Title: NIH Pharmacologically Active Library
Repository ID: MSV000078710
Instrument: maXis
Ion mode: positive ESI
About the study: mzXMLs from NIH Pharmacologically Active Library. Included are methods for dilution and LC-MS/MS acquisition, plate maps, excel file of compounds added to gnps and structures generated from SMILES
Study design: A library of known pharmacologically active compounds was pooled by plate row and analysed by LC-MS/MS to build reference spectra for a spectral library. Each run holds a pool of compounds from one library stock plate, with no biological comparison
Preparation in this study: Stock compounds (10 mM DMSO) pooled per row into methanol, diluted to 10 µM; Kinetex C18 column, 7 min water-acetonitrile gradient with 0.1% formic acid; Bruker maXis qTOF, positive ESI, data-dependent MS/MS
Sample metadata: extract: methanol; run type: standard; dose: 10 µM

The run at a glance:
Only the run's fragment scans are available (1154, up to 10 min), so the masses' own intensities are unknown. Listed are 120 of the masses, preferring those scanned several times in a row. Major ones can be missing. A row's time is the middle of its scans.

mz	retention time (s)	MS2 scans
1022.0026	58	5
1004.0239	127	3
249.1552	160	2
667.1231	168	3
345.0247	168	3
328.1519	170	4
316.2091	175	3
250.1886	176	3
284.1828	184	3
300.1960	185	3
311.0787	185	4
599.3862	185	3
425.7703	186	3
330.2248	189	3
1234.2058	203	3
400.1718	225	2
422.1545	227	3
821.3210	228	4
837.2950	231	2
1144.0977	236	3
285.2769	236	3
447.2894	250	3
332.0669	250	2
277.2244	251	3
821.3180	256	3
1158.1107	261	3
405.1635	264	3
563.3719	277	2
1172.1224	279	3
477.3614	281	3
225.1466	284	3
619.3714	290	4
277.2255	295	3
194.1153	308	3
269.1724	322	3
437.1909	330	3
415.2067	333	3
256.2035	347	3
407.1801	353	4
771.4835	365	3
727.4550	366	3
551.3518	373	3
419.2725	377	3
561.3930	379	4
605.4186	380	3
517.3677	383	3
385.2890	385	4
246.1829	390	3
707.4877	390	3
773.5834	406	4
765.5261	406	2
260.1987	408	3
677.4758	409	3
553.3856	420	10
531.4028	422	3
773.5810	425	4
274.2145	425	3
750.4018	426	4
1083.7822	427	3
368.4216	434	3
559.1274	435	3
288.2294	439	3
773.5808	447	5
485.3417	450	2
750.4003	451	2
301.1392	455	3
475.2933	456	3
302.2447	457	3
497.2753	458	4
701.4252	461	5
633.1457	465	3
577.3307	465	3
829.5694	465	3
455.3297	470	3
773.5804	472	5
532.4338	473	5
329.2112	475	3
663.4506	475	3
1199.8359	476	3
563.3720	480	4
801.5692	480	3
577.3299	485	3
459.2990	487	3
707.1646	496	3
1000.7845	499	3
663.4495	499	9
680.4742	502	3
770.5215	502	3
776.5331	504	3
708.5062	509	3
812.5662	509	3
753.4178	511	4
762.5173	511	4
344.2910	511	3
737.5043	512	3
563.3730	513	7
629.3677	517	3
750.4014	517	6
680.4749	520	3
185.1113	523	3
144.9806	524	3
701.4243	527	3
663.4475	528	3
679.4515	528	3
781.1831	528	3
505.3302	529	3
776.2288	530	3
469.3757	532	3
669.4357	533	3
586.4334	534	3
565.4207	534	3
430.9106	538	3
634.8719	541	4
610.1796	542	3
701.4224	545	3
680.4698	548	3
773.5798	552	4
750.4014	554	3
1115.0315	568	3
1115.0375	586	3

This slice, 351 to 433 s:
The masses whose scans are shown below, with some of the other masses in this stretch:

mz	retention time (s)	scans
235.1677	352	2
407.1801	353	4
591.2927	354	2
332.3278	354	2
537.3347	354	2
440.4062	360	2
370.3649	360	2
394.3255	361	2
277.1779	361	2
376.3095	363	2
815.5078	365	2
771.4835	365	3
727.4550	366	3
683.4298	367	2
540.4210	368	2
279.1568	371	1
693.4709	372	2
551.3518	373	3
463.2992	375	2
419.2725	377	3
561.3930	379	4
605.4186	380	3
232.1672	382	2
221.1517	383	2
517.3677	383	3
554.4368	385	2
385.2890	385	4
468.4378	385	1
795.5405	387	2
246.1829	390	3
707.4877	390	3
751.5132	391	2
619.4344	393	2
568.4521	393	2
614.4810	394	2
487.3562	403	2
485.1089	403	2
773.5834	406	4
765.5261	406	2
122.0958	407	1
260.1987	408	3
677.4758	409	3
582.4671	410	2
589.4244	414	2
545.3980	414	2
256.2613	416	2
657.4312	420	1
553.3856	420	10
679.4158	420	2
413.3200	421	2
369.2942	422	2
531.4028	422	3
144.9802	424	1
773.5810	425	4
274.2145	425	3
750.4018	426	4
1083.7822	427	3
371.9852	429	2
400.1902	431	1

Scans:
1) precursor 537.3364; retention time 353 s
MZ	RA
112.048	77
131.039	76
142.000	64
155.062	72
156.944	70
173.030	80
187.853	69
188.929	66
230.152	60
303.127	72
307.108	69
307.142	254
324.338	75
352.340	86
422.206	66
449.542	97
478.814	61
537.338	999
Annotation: Tentative composition C28H50NaO8+. A better scan would help confirm this.

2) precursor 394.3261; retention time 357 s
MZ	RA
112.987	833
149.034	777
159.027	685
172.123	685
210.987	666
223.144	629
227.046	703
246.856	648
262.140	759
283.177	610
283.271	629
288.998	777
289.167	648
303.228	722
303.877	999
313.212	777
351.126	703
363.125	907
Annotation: Tentative composition C22H45NNaO3+. Another ion of the same compound would help confirm this. Much of the strong signal is not assigned to this ion.

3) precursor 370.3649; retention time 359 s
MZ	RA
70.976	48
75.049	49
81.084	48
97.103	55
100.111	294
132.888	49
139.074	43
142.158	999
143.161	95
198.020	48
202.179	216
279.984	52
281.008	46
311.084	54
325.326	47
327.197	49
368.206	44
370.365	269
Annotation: Tentative composition C23H48NO2+. A better scan would help confirm this. Confidence 0.78.
Fragment ions:
370.365 = C23H48NO2+ (precursor)
202.179 = C11H24NO2+
142.158 = C9H20N+
100.111 = C6H14N+

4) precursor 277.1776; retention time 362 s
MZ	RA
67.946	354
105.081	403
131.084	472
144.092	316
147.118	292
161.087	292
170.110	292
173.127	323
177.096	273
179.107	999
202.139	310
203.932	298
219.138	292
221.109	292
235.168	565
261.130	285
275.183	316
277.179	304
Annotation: Tentative composition C17H25O3+. A better scan would help confirm this. Much of the strong signal is not assigned to this ion.

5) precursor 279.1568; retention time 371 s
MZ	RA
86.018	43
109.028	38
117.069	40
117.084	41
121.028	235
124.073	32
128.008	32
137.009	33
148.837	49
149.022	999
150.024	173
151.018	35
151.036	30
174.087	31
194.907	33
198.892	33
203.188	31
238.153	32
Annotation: Likely formula C16H22O4 ([M+H]+, ion C16H23O4+). Confidence 0.87. Class: Benzene and substituted derivatives.
Ranked candidates for C16H22O4 [M+H]+:
43% Dibutyl phthalate, CCCCOC(=O)c1ccccc1C(=O)OCCCC
5% Diisobutyl phthalate, CC(C)COC(=O)c1ccccc1C(=O)OCC(C)C
52% none of these
Fragment ions:
149.022 = C8H5O3+
121.028 = C7H5O2+

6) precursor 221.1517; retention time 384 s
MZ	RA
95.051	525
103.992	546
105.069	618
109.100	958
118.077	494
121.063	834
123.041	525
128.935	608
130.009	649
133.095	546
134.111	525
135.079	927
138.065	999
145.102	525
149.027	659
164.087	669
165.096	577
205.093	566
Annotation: Tentative composition C14H21O2+. A better scan would help confirm this. Much of the strong signal is not assigned to this ion.

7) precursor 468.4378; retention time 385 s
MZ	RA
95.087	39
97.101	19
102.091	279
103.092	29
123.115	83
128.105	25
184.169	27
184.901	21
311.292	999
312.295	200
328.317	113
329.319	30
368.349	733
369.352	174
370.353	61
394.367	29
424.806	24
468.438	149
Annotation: Tentatively CCCCCCCCCCCCCCCCCC(=O)OCCN1C(C)(C)CC(O)CC1(C)C or a related isomer (C29H57NO3, [M+H]+). A better scan would help confirm this. Confidence 0.64.
Fragment ions:
468.438 = C29H58NO3+ (precursor)
368.349 = C23H46NO2+
328.317 = C20H42NO2+
311.292 = C20H39O2+
123.115 = C9H15+
102.091 = C5H12NO+

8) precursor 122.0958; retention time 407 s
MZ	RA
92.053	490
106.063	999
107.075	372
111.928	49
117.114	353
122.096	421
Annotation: Composition C8H12N+; not identified further. Much of the strong signal is not assigned to this ion.

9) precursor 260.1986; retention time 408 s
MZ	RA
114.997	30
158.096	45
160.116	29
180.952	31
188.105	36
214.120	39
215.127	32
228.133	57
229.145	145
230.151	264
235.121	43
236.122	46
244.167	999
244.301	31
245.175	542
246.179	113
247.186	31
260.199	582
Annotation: Likely formula C17H25NO ([M+H]+, ion C17H26NO+). Confidence 0.82.
Fragment ions:
260.199 = C17H26NO+ (precursor)
244.167 = C16H22NO+ (loss of CH4)
230.151 = C15H20NO+ (loss of C2H6)
158.096 = C11H12N+

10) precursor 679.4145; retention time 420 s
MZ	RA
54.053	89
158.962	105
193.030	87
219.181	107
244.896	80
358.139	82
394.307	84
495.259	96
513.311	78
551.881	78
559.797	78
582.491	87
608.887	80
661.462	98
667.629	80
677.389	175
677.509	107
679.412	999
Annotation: Tentative composition C39H60NaO8+. Another ion of the same compound would help confirm this.

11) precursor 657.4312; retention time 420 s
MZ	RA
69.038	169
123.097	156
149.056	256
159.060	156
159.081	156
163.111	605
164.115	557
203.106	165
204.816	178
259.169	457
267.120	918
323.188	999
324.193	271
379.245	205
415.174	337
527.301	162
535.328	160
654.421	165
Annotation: Tentative composition C39H61O8+. A better scan would help confirm this. Confidence 0.73.
Ranked candidates for C39H60O8 [M+H]+:
24% CC(C)(C)c1cc(CCC(=O)OCC(CO)(CO)COC(=O)CCc2cc(C(C)(C)C)c(O)c(C(C)(C)C)c2)cc(C(C)(C)C)c1O
11% CC(C)(C)c1cc(CCC(=O)OCC(C)(COC(=O)CCc2cc(C(C)(C)C)c(O)c(C(C)(C)C)c2)C(O)O)cc(C(C)(C)C)c1O
3% CC(C)(C)c1cc(CCC(=O)OCOCCCOCOC(=O)CCc2cc(C(C)(C)C)c(O)c(C(C)(C)C)c2)cc(C(C)(C)C)c1O
62% none of these
Fragment ions:
535.328 = C30H47O8+
527.301 = C31H43O7+
415.174 = C23H27O7+
379.245 = C22H35O5+
323.188 = C18H27O5+
267.120 = C14H19O5+
259.169 = C17H23O2+
203.106 = C13H15O2+
163.111 = C11H15O+
159.081 = C11H11O+

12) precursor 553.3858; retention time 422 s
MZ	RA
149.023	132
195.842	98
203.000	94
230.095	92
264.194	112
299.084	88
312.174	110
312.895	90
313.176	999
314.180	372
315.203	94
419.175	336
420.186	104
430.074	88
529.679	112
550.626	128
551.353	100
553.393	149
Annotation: Tentative composition C33H54NaO5+. A better scan would help confirm this.

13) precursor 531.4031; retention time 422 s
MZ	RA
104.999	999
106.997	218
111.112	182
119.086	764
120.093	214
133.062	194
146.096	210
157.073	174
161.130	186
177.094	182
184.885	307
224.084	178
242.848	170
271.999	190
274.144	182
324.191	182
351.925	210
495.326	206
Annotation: Tentative composition C30H59O5S+. A better scan would help confirm this.

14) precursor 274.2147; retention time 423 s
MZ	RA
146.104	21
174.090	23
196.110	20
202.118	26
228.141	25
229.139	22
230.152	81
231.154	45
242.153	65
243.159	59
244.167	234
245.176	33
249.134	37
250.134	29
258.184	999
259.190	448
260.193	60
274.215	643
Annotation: Likely formula C18H27NO ([M+H]+, ion C18H28NO+). A better scan would help confirm this. Confidence 0.82.
Ranked candidates for C18H27NO [M+H]+:
25% 5,7-ditert-butyl-2-propan-2-yl-1,3-benzoxazole, CC(C)c1nc2cc(C(C)(C)C)cc(C(C)(C)C)c2o1
12% CC(C)(C)c1cc(C2=NCCC2)cc(C(C)(C)C)c1O (in silico)
3% 4,7-ditert-butyl-5-propan-2-ylfuro[2,3-c]pyridine, CC(C)c1nc(C(C)(C)C)c2occc2c1C(C)(C)C
60% none of these
Fragment ions:
274.215 = C18H28NO+ (precursor)
258.184 = C17H24NO+ (loss of CH4)
244.167 = C16H22NO+ (loss of C2H6)
230.152 = C15H20NO+ (loss of C3H8)

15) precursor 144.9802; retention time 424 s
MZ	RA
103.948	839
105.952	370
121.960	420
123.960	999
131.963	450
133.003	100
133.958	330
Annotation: Reads as inorganic or metal-containing ion. Confidence 0.80.

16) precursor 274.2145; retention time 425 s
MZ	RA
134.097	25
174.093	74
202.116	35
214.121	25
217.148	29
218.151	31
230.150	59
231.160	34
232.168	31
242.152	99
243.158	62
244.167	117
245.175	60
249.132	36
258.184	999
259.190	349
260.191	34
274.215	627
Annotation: Likely formula C18H27NO ([M+H]+, ion C18H28NO+). Confidence 0.87.
Ranked candidates for C18H27NO [M+H]+:
28% 5,7-ditert-butyl-2-propan-2-yl-1,3-benzoxazole, CC(C)c1nc2cc(C(C)(C)C)cc(C(C)(C)C)c2o1
13% CC(C)(C)c1cc(C2=NCCC2)cc(C(C)(C)C)c1O (in silico)
3% 4,7-ditert-butyl-5-propan-2-ylfuro[2,3-c]pyridine, CC(C)c1nc(C(C)(C)C)c2occc2c1C(C)(C)C
56% none of these
Fragment ions:
274.215 = C18H28NO+ (precursor)
258.184 = C17H24NO+ (loss of CH4)
244.167 = C16H22NO+ (loss of C2H6)

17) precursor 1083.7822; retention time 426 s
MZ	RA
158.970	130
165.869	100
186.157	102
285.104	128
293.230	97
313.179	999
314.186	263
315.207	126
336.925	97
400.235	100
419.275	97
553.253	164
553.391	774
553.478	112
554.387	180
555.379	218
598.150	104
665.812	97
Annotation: Tentative composition C66H108NaO10+. Another ion of the same compound would help confirm this. Much of the strong signal is not assigned to this ion.

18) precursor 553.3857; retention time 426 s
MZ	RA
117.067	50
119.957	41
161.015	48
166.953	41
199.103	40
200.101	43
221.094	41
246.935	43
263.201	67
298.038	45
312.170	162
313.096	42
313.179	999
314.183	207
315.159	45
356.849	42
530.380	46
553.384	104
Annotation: Tentatively vitamin e succinate, Cc1c(C)c2c(c(C)c1OC(=O)CCC(=O)O)CCC(C)(CCCC(C)CCCC(C)CCCC(C)C)O2 or a related isomer (C33H54O5, [M+Na]+). Confidence 0.60.
Fragment ions:
553.384 = C33H54NaO5+ (precursor)
263.201 = C17H27O2+

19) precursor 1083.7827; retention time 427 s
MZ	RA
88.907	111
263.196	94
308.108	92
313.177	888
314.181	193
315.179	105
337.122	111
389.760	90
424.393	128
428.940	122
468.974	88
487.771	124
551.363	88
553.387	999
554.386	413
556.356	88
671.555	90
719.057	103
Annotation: Tentative composition C66H108NaO10+. Another ion of the same compound would help confirm this. Much of the strong signal is not assigned to this ion.

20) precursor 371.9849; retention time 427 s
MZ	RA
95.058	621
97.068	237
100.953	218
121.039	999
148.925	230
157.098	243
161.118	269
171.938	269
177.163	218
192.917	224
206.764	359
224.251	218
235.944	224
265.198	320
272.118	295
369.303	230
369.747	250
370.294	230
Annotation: Tentatively Lornoxicam, CN1C(C(=O)Nc2ccccn2)=C(O)c2sc(Cl)cc2S1(=O)=O (C13H10ClN3O4S2, [M+H]+). Much of the strong signal is not assigned to this ion.

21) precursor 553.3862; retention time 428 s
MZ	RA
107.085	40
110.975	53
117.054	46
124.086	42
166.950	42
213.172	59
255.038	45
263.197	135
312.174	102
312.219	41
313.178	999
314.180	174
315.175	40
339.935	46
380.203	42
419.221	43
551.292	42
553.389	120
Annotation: Tentatively vitamin e succinate, Cc1c(C)c2c(c(C)c1OC(=O)CCC(=O)O)CCC(C)(CCCC(C)CCCC(C)CCCC(C)C)O2 or a related isomer (C33H54O5, [M+Na]+). A better scan would help confirm this. Confidence 0.56.
Fragment ions:
553.389 = C33H54NaO5+ (precursor)
263.197 = C15H28NaO2+
117.054 = C5H9O3+

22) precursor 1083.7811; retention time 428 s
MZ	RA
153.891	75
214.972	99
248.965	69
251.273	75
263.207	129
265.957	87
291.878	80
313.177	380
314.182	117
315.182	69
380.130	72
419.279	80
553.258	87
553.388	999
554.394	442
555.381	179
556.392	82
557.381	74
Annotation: Tentative composition C66H108NaO10+. Another ion of the same compound would help confirm this. Much of the strong signal is not assigned to this ion.

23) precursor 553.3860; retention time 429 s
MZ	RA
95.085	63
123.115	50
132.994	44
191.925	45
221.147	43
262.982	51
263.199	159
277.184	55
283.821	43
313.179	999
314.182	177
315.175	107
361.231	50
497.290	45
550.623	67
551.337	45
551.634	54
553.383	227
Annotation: Tentatively vitamin e succinate, Cc1c(C)c2c(c(C)c1OC(=O)CCC(=O)O)CCC(C)(CCCC(C)CCCC(C)CCCC(C)C)O2 or a related isomer (C33H54O5, [M+Na]+). Confidence 0.61.
Fragment ions:
553.383 = C33H54NaO5+ (precursor)
361.231 = C20H34NaO4+
95.085 = C7H11+

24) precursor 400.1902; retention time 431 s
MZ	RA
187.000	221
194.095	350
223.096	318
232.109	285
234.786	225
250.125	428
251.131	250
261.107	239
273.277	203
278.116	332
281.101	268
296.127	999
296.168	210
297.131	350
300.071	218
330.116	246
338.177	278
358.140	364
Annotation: [M+H]+ of C23H29NO3S, probably CCCOC(=O)c1c(-c2ccccc2)nc(CC)c(C(=O)SCC)c1CCC. Confidence 0.83.
Ranked candidates for C23H29NO3S [M+H]+:
83% CCCOC(=O)c1c(-c2ccccc2)nc(CC)c(C(=O)SCC)c1CCC
17% none of these
Fragment ions:
330.116 = C18H20NO3S+ (loss of C5H10)
300.071 = C16H14NO3S+
296.168 = C16H26NO2S+
281.101 = C18H17OS+
278.116 = C18H16NO2+
250.125 = C14H20NOS+
194.095 = C14H12N+

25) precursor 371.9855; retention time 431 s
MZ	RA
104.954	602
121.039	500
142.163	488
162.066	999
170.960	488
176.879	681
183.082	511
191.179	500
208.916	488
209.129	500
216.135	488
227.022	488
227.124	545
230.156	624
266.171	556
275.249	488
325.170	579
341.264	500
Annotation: Tentatively Lornoxicam, CN1C(C(=O)Nc2ccccn2)=C(O)c2sc(Cl)cc2S1(=O)=O (C13H10ClN3O4S2, [M+H]+). Much of the strong signal is not assigned to this ion.

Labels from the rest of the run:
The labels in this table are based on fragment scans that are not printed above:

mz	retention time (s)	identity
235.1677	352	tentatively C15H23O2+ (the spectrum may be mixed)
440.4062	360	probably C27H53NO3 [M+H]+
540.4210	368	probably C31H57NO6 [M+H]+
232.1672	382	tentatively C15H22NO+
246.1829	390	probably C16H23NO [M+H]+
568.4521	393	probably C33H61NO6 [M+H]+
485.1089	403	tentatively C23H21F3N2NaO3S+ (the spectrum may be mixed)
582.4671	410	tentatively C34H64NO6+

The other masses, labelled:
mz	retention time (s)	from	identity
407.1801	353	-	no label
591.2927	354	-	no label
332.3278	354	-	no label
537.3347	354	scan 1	tentatively C28H50NaO8+, in a PEG-type series, so probably a contaminant
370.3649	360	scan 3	tentatively C23H48NO2+
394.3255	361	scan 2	tentatively C22H45NNaO3+ (the spectrum may be mixed)
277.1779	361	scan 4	tentatively C17H25O3+ (the spectrum may be mixed)
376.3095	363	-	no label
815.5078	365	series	probably an ethoxylated polymer, in a series with steps of C2H4O
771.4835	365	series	probably an ethoxylated polymer, in a series with steps of C2H4O
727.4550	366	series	probably an ethoxylated polymer, in a series with steps of C2H4O
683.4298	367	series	probably an ethoxylated polymer, in a series with steps of C2H4O
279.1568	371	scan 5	probably C16H22O4 [M+H]+
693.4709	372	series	probably an ethoxylated polymer, in a series with steps of C2H4O
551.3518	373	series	probably an ethoxylated polymer, in a series with steps of C2H4O
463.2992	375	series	probably an ethoxylated polymer, in a series with steps of C2H4O
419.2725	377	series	probably an ethoxylated polymer, in a series with steps of C2H4O
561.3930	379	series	probably an ethoxylated polymer, in a series with steps of C2H4O
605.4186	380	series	probably an ethoxylated polymer, in a series with steps of C2H4O
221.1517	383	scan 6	tentatively C14H21O2+ (the spectrum may be mixed)
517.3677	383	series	probably an ethoxylated polymer, in a series with steps of C2H4O
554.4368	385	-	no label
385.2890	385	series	probably an ethoxylated polymer, in a series with steps of C2H4O
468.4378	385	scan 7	tentatively CCCCCCCCCCCCCCCCCC(=O)OCCN1C(C)(C)CC(O)CC1(C)C or an isomer, C29H57NO3 [M+H]+, usually a lab contaminant
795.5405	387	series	probably an ethoxylated polymer, in a series with steps of C2H4O
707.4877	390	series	probably an ethoxylated polymer, in a series with steps of C2H4O
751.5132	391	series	probably an ethoxylated polymer, in a series with steps of C2H4O
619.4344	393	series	probably an ethoxylated polymer, in a series with steps of C2H4O
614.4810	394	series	probably an ethoxylated polymer, in a series with steps of C2H4O
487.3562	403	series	probably an ethoxylated polymer, in a series with steps of C2H4O
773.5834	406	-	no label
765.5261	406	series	probably an ethoxylated polymer, in a series with steps of C2H4O
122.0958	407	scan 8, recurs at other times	probably C8H12N+ (the spectrum may be mixed) (perhaps background, or a peak's tail)
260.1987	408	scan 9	probably C17H25NO [M+H]+
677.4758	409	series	probably an ethoxylated polymer, in a series with steps of C2H4O
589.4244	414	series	probably an ethoxylated polymer, in a series with steps of C2H4O
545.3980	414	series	probably an ethoxylated polymer, in a series with steps of C2H4O
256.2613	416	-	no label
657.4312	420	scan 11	tentatively C39H61O8+
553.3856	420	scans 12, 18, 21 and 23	tentatively vitamin e succinate or an isomer, C33H54O5 [M+Na]+
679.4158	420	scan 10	tentatively C39H60NaO8+
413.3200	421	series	probably an ethoxylated polymer, in a series with steps of C2H4O
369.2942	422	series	probably an ethoxylated polymer, in a series with steps of C2H4O
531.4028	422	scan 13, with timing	tentatively C30H59O5S+, though it may just be [M+H]+ of the molecule that gives 553.3856 (tentatively vitamin e succinate or an isomer)
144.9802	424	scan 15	probably an inorganic or metal-containing ion
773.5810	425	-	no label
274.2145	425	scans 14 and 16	probably C18H27NO [M+H]+
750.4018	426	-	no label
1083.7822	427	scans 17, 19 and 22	tentatively C66H108NaO10+ (the spectrum may be mixed)
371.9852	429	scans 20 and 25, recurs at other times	tentatively Lornoxicam, C13H10ClN3O4S2 [M+H]+ (the spectrum may be mixed) (perhaps background, or a peak's tail)
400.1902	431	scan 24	likely CCCOC(=O)c1c(-c2ccccc2)nc(CC)c(C(=O)SCC)c1CCC, C23H29NO3S [M+H]+